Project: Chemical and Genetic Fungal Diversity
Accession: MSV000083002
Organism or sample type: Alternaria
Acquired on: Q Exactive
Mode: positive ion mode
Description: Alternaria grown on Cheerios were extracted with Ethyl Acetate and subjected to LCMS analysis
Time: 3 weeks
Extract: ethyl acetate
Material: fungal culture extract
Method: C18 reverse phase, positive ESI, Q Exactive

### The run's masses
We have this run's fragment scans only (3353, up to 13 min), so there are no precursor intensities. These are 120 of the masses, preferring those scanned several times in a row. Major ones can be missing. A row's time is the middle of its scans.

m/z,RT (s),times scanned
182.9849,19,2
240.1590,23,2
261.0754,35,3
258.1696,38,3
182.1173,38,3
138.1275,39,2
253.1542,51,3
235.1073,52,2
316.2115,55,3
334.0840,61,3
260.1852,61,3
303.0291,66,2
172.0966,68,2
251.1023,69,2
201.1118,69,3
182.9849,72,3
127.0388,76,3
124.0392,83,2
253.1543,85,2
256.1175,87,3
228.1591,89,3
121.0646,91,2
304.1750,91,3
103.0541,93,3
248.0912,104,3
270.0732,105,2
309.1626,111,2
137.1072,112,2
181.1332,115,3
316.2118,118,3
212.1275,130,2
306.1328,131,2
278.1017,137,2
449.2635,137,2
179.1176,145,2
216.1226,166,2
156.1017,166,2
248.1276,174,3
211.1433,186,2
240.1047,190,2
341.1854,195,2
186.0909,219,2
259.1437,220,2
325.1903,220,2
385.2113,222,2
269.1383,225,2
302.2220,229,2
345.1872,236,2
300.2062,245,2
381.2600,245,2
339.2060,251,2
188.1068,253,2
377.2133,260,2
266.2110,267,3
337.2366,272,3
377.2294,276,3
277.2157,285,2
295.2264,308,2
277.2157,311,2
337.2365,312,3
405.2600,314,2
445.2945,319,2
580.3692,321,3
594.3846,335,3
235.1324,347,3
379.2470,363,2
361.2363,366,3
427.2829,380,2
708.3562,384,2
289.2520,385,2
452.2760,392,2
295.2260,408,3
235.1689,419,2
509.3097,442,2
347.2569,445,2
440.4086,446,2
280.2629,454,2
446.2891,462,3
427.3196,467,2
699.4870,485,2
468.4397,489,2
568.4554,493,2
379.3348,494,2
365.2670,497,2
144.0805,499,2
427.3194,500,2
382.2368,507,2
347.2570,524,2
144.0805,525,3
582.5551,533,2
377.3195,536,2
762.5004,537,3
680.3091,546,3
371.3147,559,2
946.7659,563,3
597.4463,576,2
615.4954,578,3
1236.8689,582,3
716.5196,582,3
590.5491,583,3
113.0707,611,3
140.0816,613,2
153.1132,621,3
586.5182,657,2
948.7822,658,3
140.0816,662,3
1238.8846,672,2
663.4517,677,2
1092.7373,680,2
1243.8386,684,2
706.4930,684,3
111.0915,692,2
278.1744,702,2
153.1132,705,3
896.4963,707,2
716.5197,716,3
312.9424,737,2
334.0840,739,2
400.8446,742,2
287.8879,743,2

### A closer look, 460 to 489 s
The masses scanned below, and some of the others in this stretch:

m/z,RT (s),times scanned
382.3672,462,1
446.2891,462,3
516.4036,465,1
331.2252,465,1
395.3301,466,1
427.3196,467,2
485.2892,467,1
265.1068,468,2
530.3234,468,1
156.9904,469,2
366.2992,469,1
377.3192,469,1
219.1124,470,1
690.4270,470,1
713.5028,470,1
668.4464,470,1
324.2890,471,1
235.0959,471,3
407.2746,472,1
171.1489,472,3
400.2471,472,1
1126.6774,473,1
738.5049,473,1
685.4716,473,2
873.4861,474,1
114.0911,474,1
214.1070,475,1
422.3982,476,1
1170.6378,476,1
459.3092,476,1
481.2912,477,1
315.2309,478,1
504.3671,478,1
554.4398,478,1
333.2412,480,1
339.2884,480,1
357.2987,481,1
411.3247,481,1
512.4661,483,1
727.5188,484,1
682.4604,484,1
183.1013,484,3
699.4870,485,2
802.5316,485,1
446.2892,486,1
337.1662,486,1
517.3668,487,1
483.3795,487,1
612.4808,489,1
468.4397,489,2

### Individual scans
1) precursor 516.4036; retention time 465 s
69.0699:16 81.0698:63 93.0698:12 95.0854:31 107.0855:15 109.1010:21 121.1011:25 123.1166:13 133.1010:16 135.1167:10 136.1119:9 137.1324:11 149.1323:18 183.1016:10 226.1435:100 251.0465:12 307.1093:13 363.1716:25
Composition C32H54NO4+; not identified further.
Fragment ions:
- m/z 69.0699 C5H9+
- m/z 81.0698 C6H9+
- m/z 93.0698 C7H9+
- m/z 95.0854 C7H11+
- m/z 107.0855 C8H11+
- m/z 109.1010 C8H13+
- m/z 121.1011 C9H13+
- m/z 123.1166 C9H15+
- m/z 133.1010 C10H13+
- m/z 135.1167 C10H15+
- m/z 136.1119 C9H14N+
- m/z 137.1324 C10H17+
- m/z 149.1323 C11H17+
- m/z 183.1016 C10H15O3+
- m/z 226.1435 C12H20NO3+

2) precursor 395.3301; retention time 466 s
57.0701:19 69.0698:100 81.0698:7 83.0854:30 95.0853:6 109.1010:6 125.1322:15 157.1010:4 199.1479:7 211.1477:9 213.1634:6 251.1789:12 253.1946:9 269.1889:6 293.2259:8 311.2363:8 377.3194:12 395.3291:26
C28H43O+; most likely C28H42O as [M+H]+. No structure assigned.
Fragment ions:
- m/z 57.0701 C4H9+
- m/z 69.0698 C5H9+
- m/z 81.0698 C6H9+
- m/z 83.0854 C6H11+
- m/z 95.0853 C7H11+
- m/z 109.1010 C8H13+
- m/z 125.1322 C9H17+
- m/z 157.1010 C12H13+
- m/z 199.1479 C15H19+ loss of C13H24O
- m/z 211.1477 C16H19+ loss of C12H24O
- m/z 213.1634 C16H21+ loss of C12H22O
- m/z 251.1789 C19H23+ loss of C9H20O
- m/z 253.1946 C19H25+ loss of C9H18O
- m/z 269.1889 C19H25O+ loss of C9H18
- m/z 293.2259 C22H29+ loss of C6H14O
- m/z 311.2363 C22H31O+ loss of C6H12
- m/z 377.3194 C28H41+ loss of H2O
- m/z 395.3291 precursor
Structure candidates, most likely first:
- 34% CC(C)C(C)C=CC(C)C1CC=C2C3=C(CCC21C)C1(C)CCC(O)CC1=CC3 as [M+H]+
- 14% Cerevisterol, CC(C)C(C)C=CC(C)C1CCC2C3=CC(O)C4(O)CC(O)CCC4(C)C3CCC21C as [M+H-2H2O]+
- 52% other

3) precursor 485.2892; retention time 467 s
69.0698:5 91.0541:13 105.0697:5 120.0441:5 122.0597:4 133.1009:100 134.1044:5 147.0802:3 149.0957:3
Level 3: C29H40O6 | [M+H]+ | C1(c2ccc(CCC)cc2)OC(C(O)CO)C2OC(c3ccc(CCC)cc3)OC(CCC)C2O1 or isomer.
Fragment ions:
- m/z 91.0541 C7H7+
- m/z 105.0697 C8H9+
- m/z 133.1009 C10H13+
- m/z 147.0802 C10H11O+
- m/z 149.0957 C10H13O+

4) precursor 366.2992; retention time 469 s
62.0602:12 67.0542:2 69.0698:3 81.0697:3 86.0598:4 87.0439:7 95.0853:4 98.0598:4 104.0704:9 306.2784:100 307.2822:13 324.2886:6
C22H40NO3+; most likely C22H39NO3 as [M+H]+. No structure assigned. Likely class: Fatty Acyls.
Fragment ions:
- m/z 62.0602 C2H8NO+
- m/z 87.0439 C4H7O2+
- m/z 104.0704 C4H10NO2+
- m/z 306.2784 C20H36NO+ loss of C2H4O2
- m/z 324.2886 C20H38NO2+ loss of C2H2O
Structure candidates for C22H39NO3 [M+H]+, most likely first:
- 22% CCCCCC=CCC=CCCCCCCCC(=O)NCCOC(C)=O (in silico)
- 78% other

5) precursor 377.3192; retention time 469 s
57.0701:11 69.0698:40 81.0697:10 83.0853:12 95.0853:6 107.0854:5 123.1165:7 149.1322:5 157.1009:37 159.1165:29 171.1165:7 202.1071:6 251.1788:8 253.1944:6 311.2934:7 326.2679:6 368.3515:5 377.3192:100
Elutes with scan 2, and together they fit one molecule, C28H42O, as [M+H]+ there and [M+H-H2O]+ here. That would make the ion C28H41+.
Fragment ions:
- m/z 57.0701 C4H9+
- m/z 69.0698 C5H9+
- m/z 81.0697 C6H9+
- m/z 83.0853 C6H11+
- m/z 95.0853 C7H11+
- m/z 107.0854 C8H11+
- m/z 123.1165 C9H15+
- m/z 149.1322 C11H17+
- m/z 157.1009 C12H13+
- m/z 159.1165 C12H15+
- m/z 171.1165 C13H15+
- m/z 251.1788 C19H23+ loss of C9H18
- m/z 253.1944 C19H25+ loss of C9H16
- m/z 377.3192 precursor
Structure candidates for C28H44O2 [M+H-2H2O]+, most likely first:
- 6% CC1=C(C=CC2=CCCC3(C)C2CCC3C(C)C=CC(C)C(C)C)CC(O)CC1O
- 5% CC(C)C(C)C=CC(C)C1CCC2C3=C(CCC21C)C1(C)CCC(O)CC1(O)C=C3 (in silico)
- 89% other

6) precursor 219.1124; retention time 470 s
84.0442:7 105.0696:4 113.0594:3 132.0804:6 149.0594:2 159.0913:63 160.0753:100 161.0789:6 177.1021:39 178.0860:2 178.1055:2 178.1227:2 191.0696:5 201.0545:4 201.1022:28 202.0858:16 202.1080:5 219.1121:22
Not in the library, but it fragments like C5:0 Serotonin (CCCCC(=O)NCCc1c[nH]c2ccc(O)cc12) offset by -42.0470 = -C3H6. (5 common, 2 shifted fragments) Likely C12H14N2O2, observed as [M+H]+. The scaffold is a hypothesis.
Fragment ions:
- m/z 132.0804 C9H10N+ loss of C3H5NO2
- m/z 159.0913 C10H11N2+ loss of C2H4O2
- m/z 160.0753 C10H10NO+ loss of C2H5NO
- m/z 177.1021 C10H13N2O+ loss of C2H2O
- m/z 201.1022 C12H13N2O+ loss of H2O
- m/z 202.0858 C12H12NO2+ loss of NH3
- m/z 219.1121 precursor

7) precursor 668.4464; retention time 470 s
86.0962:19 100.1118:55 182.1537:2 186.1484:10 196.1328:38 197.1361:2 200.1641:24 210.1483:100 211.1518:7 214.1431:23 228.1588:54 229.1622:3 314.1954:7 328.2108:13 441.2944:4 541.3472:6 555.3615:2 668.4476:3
Composition C35H62N3O9+; not identified further. Likely class: Peptidomimetics.
Fragment ions:
- m/z 86.0962 C5H12N+
- m/z 100.1118 C6H14N+
- m/z 186.1484 C10H20NO2+
- m/z 196.1328 C11H18NO2+
- m/z 200.1641 C11H22NO2+
- m/z 210.1483 C12H20NO2+
- m/z 214.1431 C11H20NO3+
- m/z 228.1588 C12H22NO3+
- m/z 314.1954 C16H28NO5+
- m/z 328.2108 C17H30NO5+
- m/z 441.2944 C23H41N2O6+
- m/z 541.3472 C28H49N2O8+ loss of C7H13NO
- m/z 668.4476 precursor

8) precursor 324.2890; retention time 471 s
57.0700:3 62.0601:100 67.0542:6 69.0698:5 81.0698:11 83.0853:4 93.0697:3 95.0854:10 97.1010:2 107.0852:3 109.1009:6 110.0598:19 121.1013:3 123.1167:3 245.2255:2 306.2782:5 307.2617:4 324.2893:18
[M+H]+ of NAE 18:2, C20H37NO2.
Fragment ions:
- m/z 62.0601 C2H8NO+
- m/z 67.0542 C5H7+
- m/z 69.0698 C5H9+
- m/z 81.0698 C6H9+
- m/z 83.0853 C6H11+
- m/z 95.0854 C7H11+
- m/z 109.1009 C8H13+
- m/z 110.0598 C6H8NO+
- m/z 306.2782 C20H36NO+ loss of H2O
- m/z 307.2617 C20H35O2+ loss of NH3
- m/z 324.2893 precursor

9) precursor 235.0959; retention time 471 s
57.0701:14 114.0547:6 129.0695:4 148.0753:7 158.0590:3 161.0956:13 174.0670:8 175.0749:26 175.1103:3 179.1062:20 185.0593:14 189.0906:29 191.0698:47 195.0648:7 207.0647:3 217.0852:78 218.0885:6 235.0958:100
C13H15O4+; most likely C13H14O4 as [M+H]+. No structure assigned.
Fragment ions:
- m/z 57.0701 C4H9+ loss of C9H6O4
- m/z 129.0695 C10H9+ loss of C3H6O4
- m/z 161.0956 C11H13O+ loss of C2H2O3
- m/z 174.0670 C11H10O2+•
- m/z 175.0749 C11H11O2+ loss of C2H4O2
- m/z 179.1062 C11H15O2+ loss of C2O2
- m/z 185.0593 C12H9O2+
- m/z 189.0906 C12H13O2+ loss of CH2O2
- m/z 191.0698 C11H11O3+ loss of C2H4O
- m/z 195.0648 C10H11O4+ loss of C3H4
- m/z 207.0647 C11H11O4+ loss of C2H4
- m/z 217.0852 C13H13O3+ loss of H2O
- m/z 235.0958 precursor

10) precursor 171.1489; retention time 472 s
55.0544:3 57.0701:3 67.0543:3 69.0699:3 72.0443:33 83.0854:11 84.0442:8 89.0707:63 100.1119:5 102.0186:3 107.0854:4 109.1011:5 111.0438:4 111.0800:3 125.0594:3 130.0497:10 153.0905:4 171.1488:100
C9H19N2O+; most likely C9H18N2O as [M+H]+. No structure assigned.
Fragment ions:
- m/z 55.0544 C4H7+ loss of C5H12N2O
- m/z 57.0701 C4H9+ loss of C5H10N2O
- m/z 67.0543 C5H7+ loss of C4H12N2O
- m/z 69.0699 C5H9+ loss of C4H10N2O
- m/z 72.0443 C3H6NO+ loss of C6H13N
- m/z 83.0854 C6H11+ loss of C3H8N2O
- m/z 84.0442 C4H6NO+ loss of C5H13N
- m/z 89.0707 C3H9N2O+ loss of C6H10
- m/z 100.1119 C6H14N+ loss of C3H5NO
- m/z 107.0854 C8H11+
- m/z 109.1011 C8H13+ loss of CH6N2O
- m/z 111.0800 C7H11O+ loss of C2H8N2
- m/z 171.1488 precursor
Structure candidates for C9H18N2O [M+H]+, most likely first:
- 14% 3-Cyclohexyl-1,1-dimethylurea, CN(C)C(=O)NC1CCCCC1
- 86% other

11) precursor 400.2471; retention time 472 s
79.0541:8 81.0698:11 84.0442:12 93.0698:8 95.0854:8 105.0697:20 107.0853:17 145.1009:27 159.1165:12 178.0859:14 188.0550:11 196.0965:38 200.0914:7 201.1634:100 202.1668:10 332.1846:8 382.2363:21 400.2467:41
Level 3: C24H33NO4 | [M+H]+ | Altersetin or isomer | CC=CC=CC1C=CC2CC(C)CCC2C1(C)C(O)=C1C(=O)C(C(C)O)N=C1O Could also be CC=CC=CC1C=CC2CC(C)CCC2C1(C)C(=O)c1c(O)[nH]c(C(C)O)c1O. Belongs to Organoheterocyclic compounds > Pyrrolines.
Fragment ions:
- m/z 79.0541 C6H7+
- m/z 81.0698 C6H9+
- m/z 84.0442 C4H6NO+
- m/z 93.0698 C7H9+
- m/z 95.0854 C7H11+
- m/z 105.0697 C8H9+
- m/z 107.0853 C8H11+
- m/z 145.1009 C11H13+
- m/z 159.1165 C12H15+
- m/z 178.0859 C10H12NO2+
- m/z 196.0965 C10H14NO3+
- m/z 201.1634 C15H21+ loss of C9H13NO4
- m/z 332.1846 C19H26NO4+ loss of C5H8
- m/z 382.2363 C24H32NO3+ loss of H2O
- m/z 400.2467 precursor

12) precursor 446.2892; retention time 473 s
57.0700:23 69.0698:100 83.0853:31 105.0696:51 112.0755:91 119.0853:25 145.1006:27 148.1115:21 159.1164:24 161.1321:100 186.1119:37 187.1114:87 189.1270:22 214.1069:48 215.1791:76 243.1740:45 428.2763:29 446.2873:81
Composition C26H40NO5+; not identified further.
Fragment ions:
- m/z 57.0700 C4H9+
- m/z 69.0698 C5H9+
- m/z 83.0853 C6H11+
- m/z 105.0696 C8H9+
- m/z 112.0755 C6H10NO+
- m/z 119.0853 C9H11+
- m/z 145.1006 C11H13+
- m/z 148.1115 C10H14N+
- m/z 159.1164 C12H15+
- m/z 161.1321 C12H17+
- m/z 186.1119 C9H16NO3+
- m/z 187.1114 C13H15O+
- m/z 189.1270 C13H17O+
- m/z 214.1069 C10H16NO4+
- m/z 215.1791 C16H23+
- m/z 243.1740 C17H23O+
- m/z 446.2873 precursor

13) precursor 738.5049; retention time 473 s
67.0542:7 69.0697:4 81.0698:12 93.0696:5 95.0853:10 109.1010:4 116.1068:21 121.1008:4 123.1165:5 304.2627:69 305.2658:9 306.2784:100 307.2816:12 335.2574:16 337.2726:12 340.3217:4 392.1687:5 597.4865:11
C41H73NO8P+; most likely C41H72NO8P as [M+H]+. No structure assigned. Likely class: Glycerophospholipids.
Fragment ions:
- m/z 67.0542 C5H7+
- m/z 81.0698 C6H9+
- m/z 93.0696 C7H9+
- m/z 95.0853 C7H11+
- m/z 109.1010 C8H13+
- m/z 116.1068 C6H14NO+
- m/z 121.1008 C9H13+
- m/z 123.1165 C9H15+
- m/z 304.2627 C20H34NO+
- m/z 306.2784 C20H36NO+
- m/z 335.2574 C21H35O3+
- m/z 337.2726 C21H37O3+
- m/z 597.4865 C39H65O4+ loss of C2H8NO4P

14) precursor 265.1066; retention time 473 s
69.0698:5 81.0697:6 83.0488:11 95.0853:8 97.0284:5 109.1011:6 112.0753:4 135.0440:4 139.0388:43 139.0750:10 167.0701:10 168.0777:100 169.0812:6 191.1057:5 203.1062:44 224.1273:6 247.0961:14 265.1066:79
Composition C14H17O5+; not identified further.
Fragment ions:
- m/z 69.0698 C5H9+ loss of C9H8O5
- m/z 81.0697 C6H9+ loss of C8H8O5
- m/z 83.0488 C5H7O+ loss of C9H10O4
- m/z 95.0853 C7H11+ loss of C7H6O5
- m/z 97.0284 C5H5O2+ loss of C9H12O3
- m/z 109.1011 C8H13+ loss of C6H4O5
- m/z 135.0440 C8H7O2+ loss of C6H10O3
- m/z 139.0388 C7H7O3+ loss of C7H10O2
- m/z 139.0750 C8H11O2+ loss of C6H6O3
- m/z 167.0701 C9H11O3+ loss of C5H6O2
- m/z 168.0777 C9H12O3+•
- m/z 191.1057 C12H15O2+ loss of C2H2O3
- m/z 203.1062 C13H15O2+ loss of CH2O3
- m/z 247.0961 C14H15O4+ loss of H2O
- m/z 265.1066 precursor

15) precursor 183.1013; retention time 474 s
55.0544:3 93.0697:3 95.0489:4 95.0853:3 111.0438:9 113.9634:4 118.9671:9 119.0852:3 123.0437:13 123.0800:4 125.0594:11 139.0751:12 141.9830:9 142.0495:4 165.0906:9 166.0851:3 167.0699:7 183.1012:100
C10H15O3+; most likely C10H14O3 as [M+H]+. No structure assigned.
Fragment ions:
- m/z 55.0544 C4H7+ loss of C6H8O3
- m/z 93.0697 C7H9+ loss of C3H6O3
- m/z 95.0489 C6H7O+ loss of C4H8O2
- m/z 95.0853 C7H11+ loss of C3H4O3
- m/z 111.0438 C6H7O2+ loss of C4H8O
- m/z 119.0852 C9H11+ loss of CH2O2 + H2O
- m/z 123.0437 C7H7O2+ loss of C3H8O
- m/z 123.0800 C8H11O+ loss of C2H4O2
- m/z 125.0594 C7H9O2+ loss of C3H6O
- m/z 139.0751 C8H11O2+ loss of C2H4O
- m/z 165.0906 C10H13O2+ loss of H2O
- m/z 167.0699 C9H11O3+ loss of CH4
- m/z 183.1012 precursor

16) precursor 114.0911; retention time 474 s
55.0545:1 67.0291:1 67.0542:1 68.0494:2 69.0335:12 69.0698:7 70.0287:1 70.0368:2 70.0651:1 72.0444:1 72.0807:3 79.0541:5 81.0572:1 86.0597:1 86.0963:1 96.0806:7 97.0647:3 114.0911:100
Composition C6H12NO+; not identified further.
Fragment ions:
- m/z 55.0545 C4H7+ loss of C2H5NO
- m/z 67.0542 C5H7+ loss of CH5NO
- m/z 68.0494 C4H6N+ loss of C2H6O
- m/z 69.0335 C4H5O+ loss of C2H7N
- m/z 69.0698 C5H9+ loss of CH3NO
- m/z 70.0287 C3H4NO+ loss of C3H8
- m/z 70.0651 C4H8N+ loss of C2H4O
- m/z 72.0444 C3H6NO+ loss of C3H6
- m/z 72.0807 C4H10N+ loss of C2H2O
- m/z 79.0541 C6H7+ loss of H2O + NH3
- m/z 86.0597 C4H8NO+ loss of C2H4
- m/z 86.0963 C5H12N+ loss of CO
- m/z 96.0806 C6H10N+ loss of H2O
- m/z 97.0647 C6H9O+ loss of NH3
- m/z 114.0911 precursor

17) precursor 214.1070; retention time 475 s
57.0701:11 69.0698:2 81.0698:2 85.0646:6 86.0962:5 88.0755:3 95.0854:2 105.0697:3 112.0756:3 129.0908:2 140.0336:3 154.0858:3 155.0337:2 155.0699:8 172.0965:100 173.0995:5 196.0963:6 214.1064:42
Composition C10H16NO4+; not identified further.
Fragment ions:
- m/z 57.0701 C4H9+ loss of C6H7NO4
- m/z 85.0646 C5H9O+ loss of C5H7NO3
- m/z 86.0962 C5H12N+ loss of C5H4O4
- m/z 155.0699 C8H11O3+ loss of C2H5NO
- m/z 172.0965 C8H14NO3+ loss of C2H2O
- m/z 196.0963 C10H14NO3+ loss of H2O
- m/z 214.1064 precursor

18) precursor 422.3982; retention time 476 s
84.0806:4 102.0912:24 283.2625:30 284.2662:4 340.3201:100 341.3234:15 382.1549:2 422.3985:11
Composition C27H52NO2+; not identified further.
Fragment ions:
- m/z 84.0806 C5H10N+
- m/z 102.0912 C5H12NO+
- m/z 283.2625 C18H35O2+ loss of C9H17N
- m/z 340.3201 C21H42NO2+ loss of C6H10
- m/z 422.3985 precursor

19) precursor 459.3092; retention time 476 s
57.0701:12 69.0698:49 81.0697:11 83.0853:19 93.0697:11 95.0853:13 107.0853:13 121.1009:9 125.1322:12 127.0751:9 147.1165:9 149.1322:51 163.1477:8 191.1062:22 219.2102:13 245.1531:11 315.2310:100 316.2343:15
Composition C28H43O5+; not identified further. Likely class: Prenol lipids.
Fragment ions:
- m/z 57.0701 C4H9+
- m/z 69.0698 C5H9+
- m/z 81.0697 C6H9+
- m/z 83.0853 C6H11+
- m/z 93.0697 C7H9+
- m/z 95.0853 C7H11+
- m/z 107.0853 C8H11+
- m/z 121.1009 C9H13+
- m/z 125.1322 C9H17+
- m/z 127.0751 C7H11O2+
- m/z 147.1165 C11H15+
- m/z 149.1322 C11H17+
- m/z 163.1477 C12H19+
- m/z 191.1062 C12H15O2+
- m/z 219.2102 C16H27+
- m/z 245.1531 C16H21O2+
- m/z 315.2310 C21H31O2+ loss of C7H12O3

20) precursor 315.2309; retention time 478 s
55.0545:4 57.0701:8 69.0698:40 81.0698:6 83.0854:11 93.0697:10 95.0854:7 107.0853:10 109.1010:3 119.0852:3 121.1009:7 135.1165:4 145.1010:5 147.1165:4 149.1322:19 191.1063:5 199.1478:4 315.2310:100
Composition C21H31O2+; not identified further.
Fragment ions:
- m/z 55.0545 C4H7+
- m/z 57.0701 C4H9+
- m/z 69.0698 C5H9+
- m/z 81.0698 C6H9+
- m/z 83.0854 C6H11+
- m/z 93.0697 C7H9+
- m/z 95.0854 C7H11+
- m/z 107.0853 C8H11+
- m/z 109.1010 C8H13+
- m/z 119.0852 C9H11+ loss of C12H20O2
- m/z 121.1009 C9H13+ loss of C12H18O2
- m/z 135.1165 C10H15+ loss of C11H16O2
- m/z 145.1010 C11H13+ loss of C10H18O2
- m/z 147.1165 C11H15+ loss of C10H16O2
- m/z 149.1322 C11H17+ loss of C10H14O2
- m/z 191.1063 C12H15O2+ loss of C9H16
- m/z 199.1478 C15H19+ loss of C6H12O2
- m/z 315.2310 precursor

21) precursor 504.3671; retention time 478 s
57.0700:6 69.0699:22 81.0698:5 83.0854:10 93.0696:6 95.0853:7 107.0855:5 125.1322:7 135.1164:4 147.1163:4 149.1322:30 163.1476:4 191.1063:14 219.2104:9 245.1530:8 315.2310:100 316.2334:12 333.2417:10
Composition C30H50NO5+; not identified further.
Fragment ions:
- m/z 57.0700 C4H9+
- m/z 69.0699 C5H9+
- m/z 81.0698 C6H9+
- m/z 83.0854 C6H11+
- m/z 93.0696 C7H9+
- m/z 95.0853 C7H11+
- m/z 107.0855 C8H11+
- m/z 125.1322 C9H17+
- m/z 135.1164 C10H15+
- m/z 147.1163 C11H15+
- m/z 149.1322 C11H17+
- m/z 163.1476 C12H19+
- m/z 191.1063 C12H15O2+
- m/z 219.2104 C16H27+
- m/z 245.1530 C16H21O2+
- m/z 315.2310 C21H31O2+ loss of C9H19NO3
- m/z 333.2417 C21H33O3+ loss of C9H17NO2

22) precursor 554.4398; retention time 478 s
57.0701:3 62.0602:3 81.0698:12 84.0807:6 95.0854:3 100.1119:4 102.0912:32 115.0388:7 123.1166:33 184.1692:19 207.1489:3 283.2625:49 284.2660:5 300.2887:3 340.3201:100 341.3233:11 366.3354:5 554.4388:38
Composition C32H60NO6+; not identified further. Likely class: Fatty Acyls.
Fragment ions:
- m/z 81.0698 C6H9+
- m/z 84.0807 C5H10N+
- m/z 102.0912 C5H12NO+
- m/z 115.0388 C5H7O3+
- m/z 123.1166 C9H15+
- m/z 184.1692 C11H22NO+
- m/z 283.2625 C18H35O2+
- m/z 340.3201 C21H42NO2+
- m/z 366.3354 C23H44NO2+ loss of C9H16O4
- m/z 554.4388 precursor

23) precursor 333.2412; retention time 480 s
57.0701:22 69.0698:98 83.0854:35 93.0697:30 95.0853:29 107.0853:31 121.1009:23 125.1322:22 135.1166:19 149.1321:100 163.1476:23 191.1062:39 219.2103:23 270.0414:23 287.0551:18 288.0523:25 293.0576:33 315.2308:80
Composition C21H33O3+; not identified further. Likely class: Prenol lipids.
Fragment ions:
- m/z 57.0701 C4H9+
- m/z 69.0698 C5H9+
- m/z 83.0854 C6H11+
- m/z 93.0697 C7H9+
- m/z 95.0853 C7H11+
- m/z 107.0853 C8H11+
- m/z 121.1009 C9H13+
- m/z 125.1322 C9H17+
- m/z 135.1166 C10H15+ loss of C11H18O3
- m/z 149.1321 C11H17+ loss of C10H16O3
- m/z 163.1476 C12H19+ loss of C9H14O3
- m/z 191.1062 C12H15O2+ loss of C9H18O
- m/z 219.2103 C16H27+ loss of C5H6O3
- m/z 315.2308 C21H31O2+ loss of H2O

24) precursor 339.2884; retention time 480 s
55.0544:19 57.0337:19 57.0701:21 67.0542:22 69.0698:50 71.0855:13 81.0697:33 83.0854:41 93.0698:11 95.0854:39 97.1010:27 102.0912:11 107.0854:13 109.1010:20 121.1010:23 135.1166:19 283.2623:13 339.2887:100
Composition C21H39O3+; not identified further. Likely class: Glycerolipids.
Fragment ions:
- m/z 55.0544 C4H7+
- m/z 57.0337 C3H5O+
- m/z 57.0701 C4H9+
- m/z 67.0542 C5H7+
- m/z 69.0698 C5H9+
- m/z 71.0855 C5H11+
- m/z 81.0697 C6H9+
- m/z 83.0854 C6H11+
- m/z 93.0698 C7H9+
- m/z 95.0854 C7H11+
- m/z 97.1010 C7H13+
- m/z 107.0854 C8H11+
- m/z 109.1010 C8H13+
- m/z 121.1010 C9H13+
- m/z 135.1166 C10H15+
- m/z 283.2623 C18H35O2+ loss of C3H4O
- m/z 339.2887 precursor

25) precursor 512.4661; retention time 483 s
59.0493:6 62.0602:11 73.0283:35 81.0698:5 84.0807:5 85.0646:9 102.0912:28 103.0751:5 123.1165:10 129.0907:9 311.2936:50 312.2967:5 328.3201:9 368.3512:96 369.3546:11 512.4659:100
Composition C31H62NO4+; not identified further. Likely class: Fatty Acyls.
Fragment ions:
- m/z 59.0493 C3H7O+
- m/z 62.0602 C2H8NO+
- m/z 73.0283 C3H5O2+
- m/z 81.0698 C6H9+
- m/z 84.0807 C5H10N+
- m/z 85.0646 C5H9O+
- m/z 102.0912 C5H12NO+
- m/z 103.0751 C5H11O2+
- m/z 123.1165 C9H15+
- m/z 129.0907 C7H13O2+
- m/z 311.2936 C20H39O2+
- m/z 328.3201 C20H42NO2+ loss of C11H20O2
- m/z 368.3512 C23H46NO2+ loss of C8H16O2
- m/z 512.4659 precursor

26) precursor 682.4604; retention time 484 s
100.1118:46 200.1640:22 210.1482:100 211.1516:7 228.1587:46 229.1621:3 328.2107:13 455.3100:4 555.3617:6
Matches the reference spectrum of Enniatin A. Formula C36H63N3O9, ion [M+H]+, structure CCC(C)C1C(=O)OC(C(C)C)C(=O)N(C)C(C(C)CC)C(=O)OC(C(C)C)C(=O)N(C)C(C(C)CC)C(=O)OC(C(C)C)C(=O)N1C. Isomers are not excluded. (Organic acids and derivatives / Peptidomimetics).
Fragment ions:
- m/z 100.1118 C6H14N+
- m/z 200.1640 C11H22NO2+
- m/z 210.1482 C12H20NO2+
- m/z 228.1587 C12H22NO3+
- m/z 328.2107 C17H30NO5+
- m/z 455.3100 C24H43N2O6+
- m/z 555.3617 C29H51N2O8+ loss of C7H13NO

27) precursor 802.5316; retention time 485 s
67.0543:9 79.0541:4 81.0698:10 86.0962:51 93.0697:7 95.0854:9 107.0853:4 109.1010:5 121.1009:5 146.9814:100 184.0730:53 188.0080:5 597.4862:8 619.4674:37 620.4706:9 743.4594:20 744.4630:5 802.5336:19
Composition C44H78NNaO8P+; not identified further. Likely class: Glycerophospholipids.
Fragment ions:
- m/z 67.0543 C5H7+
- m/z 79.0541 C6H7+
- m/z 81.0698 C6H9+
- m/z 86.0962 C5H12N+
- m/z 93.0697 C7H9+
- m/z 95.0854 C7H11+
- m/z 107.0853 C8H11+
- m/z 109.1010 C8H13+
- m/z 121.1009 C9H13+
- m/z 146.9814 C2H5NaO4P+
- m/z 188.0080 C4H8NNaO4P+
- m/z 743.4594 C41H69NaO8P+ loss of C3H9N
- m/z 802.5336 precursor

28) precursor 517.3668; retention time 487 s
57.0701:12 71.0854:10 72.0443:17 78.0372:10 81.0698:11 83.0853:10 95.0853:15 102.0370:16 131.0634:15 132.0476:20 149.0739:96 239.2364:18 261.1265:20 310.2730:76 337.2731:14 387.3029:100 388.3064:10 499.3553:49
C27H53N2O5S+; most likely C27H52N2O5S as [M+H]+. No structure assigned. Likely class: Fatty Acyls.
Fragment ions:
- m/z 57.0701 C4H9+
- m/z 71.0854 C5H11+
- m/z 72.0443 C3H6NO+
- m/z 78.0372 C2H8NS+
- m/z 81.0698 C6H9+
- m/z 83.0853 C6H11+
- m/z 95.0853 C7H11+
- m/z 102.0370 C4H8NS+
- m/z 131.0634 C5H11N2S+
- m/z 132.0476 C5H10NOS+
- m/z 149.0739 C5H13N2OS+
- m/z 239.2364 C16H31O+
- m/z 310.2730 C19H36NO2+
- m/z 337.2731 C21H37O3+ loss of C6H16N2O2S
- m/z 387.3029 C21H43N2O2S+ loss of C6H10O3
- m/z 499.3553 C27H51N2O4S+ loss of H2O
Structure candidates for C27H52N2O5S [M+H]+, most likely first:
- 14% CCCCCCCCCCCCCCCC(=O)SCCNC(=O)CCNC(=O)C(O)C(C)(C)CO (in silico)
- 3% CC(C)CCCCCCCCCCCCC(=O)SCCNC(=O)CCNC(=O)C(O)C(C)(C)CO (in silico)
- 83% other

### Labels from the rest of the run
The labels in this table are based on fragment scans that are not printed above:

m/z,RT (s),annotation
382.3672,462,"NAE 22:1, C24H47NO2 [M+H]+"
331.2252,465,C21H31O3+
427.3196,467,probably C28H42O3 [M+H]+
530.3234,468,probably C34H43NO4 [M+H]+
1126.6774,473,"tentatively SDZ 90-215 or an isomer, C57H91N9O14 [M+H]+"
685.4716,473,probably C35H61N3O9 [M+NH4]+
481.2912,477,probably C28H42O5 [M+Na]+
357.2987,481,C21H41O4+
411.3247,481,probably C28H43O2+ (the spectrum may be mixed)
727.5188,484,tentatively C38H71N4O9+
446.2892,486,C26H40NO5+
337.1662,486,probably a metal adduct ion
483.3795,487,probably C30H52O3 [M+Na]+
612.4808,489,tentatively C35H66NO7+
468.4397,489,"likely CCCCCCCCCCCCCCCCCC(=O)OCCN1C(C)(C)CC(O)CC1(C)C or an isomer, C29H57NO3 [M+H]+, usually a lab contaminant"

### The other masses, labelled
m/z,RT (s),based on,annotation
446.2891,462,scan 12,C26H40NO5+
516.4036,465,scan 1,C32H54NO4+
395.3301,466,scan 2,probably C28H42O [M+H]+
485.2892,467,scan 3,"tentatively CCCc1ccc(C2OC(C(O)CO)C3OC(c4ccc(CCC)cc4)OC(CCC)C3O2)cc1 or an isomer, C29H40O6 [M+H]+"
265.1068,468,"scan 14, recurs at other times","C14H17O5+ (perhaps background, or a peak's tail)"
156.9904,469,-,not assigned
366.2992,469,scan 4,probably C22H39NO3 [M+H]+
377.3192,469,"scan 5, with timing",probably [M+H-H2O]+ of the molecule that gives 395.3301 (C28H42O)
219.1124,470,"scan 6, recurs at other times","probably C12H14N2O2 [M+H]+ (perhaps background, or a peak's tail)"
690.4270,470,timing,probably [M+Na]+ of the molecule that gives 685.4716 (C35H61N3O9)
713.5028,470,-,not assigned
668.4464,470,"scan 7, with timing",probably [M+H]+ of the molecule that gives 685.4716 (C35H61N3O9)
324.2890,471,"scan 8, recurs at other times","NAE 18:2, C20H37NO2 [M+H]+ (perhaps background, or a peak's tail)"
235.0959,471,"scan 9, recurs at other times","probably C13H14O4 [M+H]+ (perhaps background, or a peak's tail)"
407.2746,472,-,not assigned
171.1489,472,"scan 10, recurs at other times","probably C9H18N2O [M+H]+ (perhaps background, or a peak's tail)"
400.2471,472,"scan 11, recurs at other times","tentatively Altersetin or an isomer, C24H33NO4 [M+H]+ (perhaps background, or a peak's tail)"
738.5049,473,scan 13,probably C41H72NO8P [M+H]+
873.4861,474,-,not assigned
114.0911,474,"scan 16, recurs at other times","C6H12NO+ (perhaps background, or a peak's tail)"
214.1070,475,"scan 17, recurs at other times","C10H16NO4+ (perhaps background, or a peak's tail)"
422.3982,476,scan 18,C27H52NO2+
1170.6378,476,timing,probably [M+2Na-H]+ of the molecule that gives 1126.6774 (tentatively SDZ 90-215 or an isomer)
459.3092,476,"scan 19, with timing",probably [M+H]+ of the molecule that gives 481.2912 (C28H42O5)
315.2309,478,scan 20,C21H31O2+
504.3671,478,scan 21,C30H50NO5+
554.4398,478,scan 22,C32H60NO6+
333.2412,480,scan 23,C21H33O3+
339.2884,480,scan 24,C21H39O3+
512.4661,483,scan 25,C31H62NO4+
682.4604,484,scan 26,"putatively Enniatin A or an isomer, C36H63N3O9 [M+H]+"
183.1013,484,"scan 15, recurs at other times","probably C10H14O3 [M+H]+ (perhaps background, or a peak's tail)"
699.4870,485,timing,probably [M+NH4]+ of the molecule that gives 682.4604 (putatively Enniatin A or an isomer)
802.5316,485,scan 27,C44H78NNaO8P+
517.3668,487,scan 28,probably C27H52N2O5S [M+H]+

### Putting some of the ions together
- At 466 s, 2 masses probably come from one molecule, C28H42O: 395.3301 [M+H]+ and 377.3192 [M+H-H2O]+.
- At 473 s, 2 masses probably come from one molecule, tentatively SDZ 90-215 or an isomer (C57H91N9O14): 1126.6774 [M+H]+ and 1170.6378 [M+2Na-H]+.
- At 473 s, 3 masses probably come from one molecule, C35H61N3O9: 685.4716 [M+NH4]+, 668.4464 [M+H]+ and 690.4270 [M+Na]+.
- At 477 s, 2 masses probably come from one molecule, C28H42O5: 481.2912 [M+Na]+ and 459.3092 [M+H]+.
- At 484 s, 2 masses probably come from one molecule, putatively Enniatin A or an isomer (C36H63N3O9): 682.4604 [M+H]+ and 699.4870 [M+NH4]+.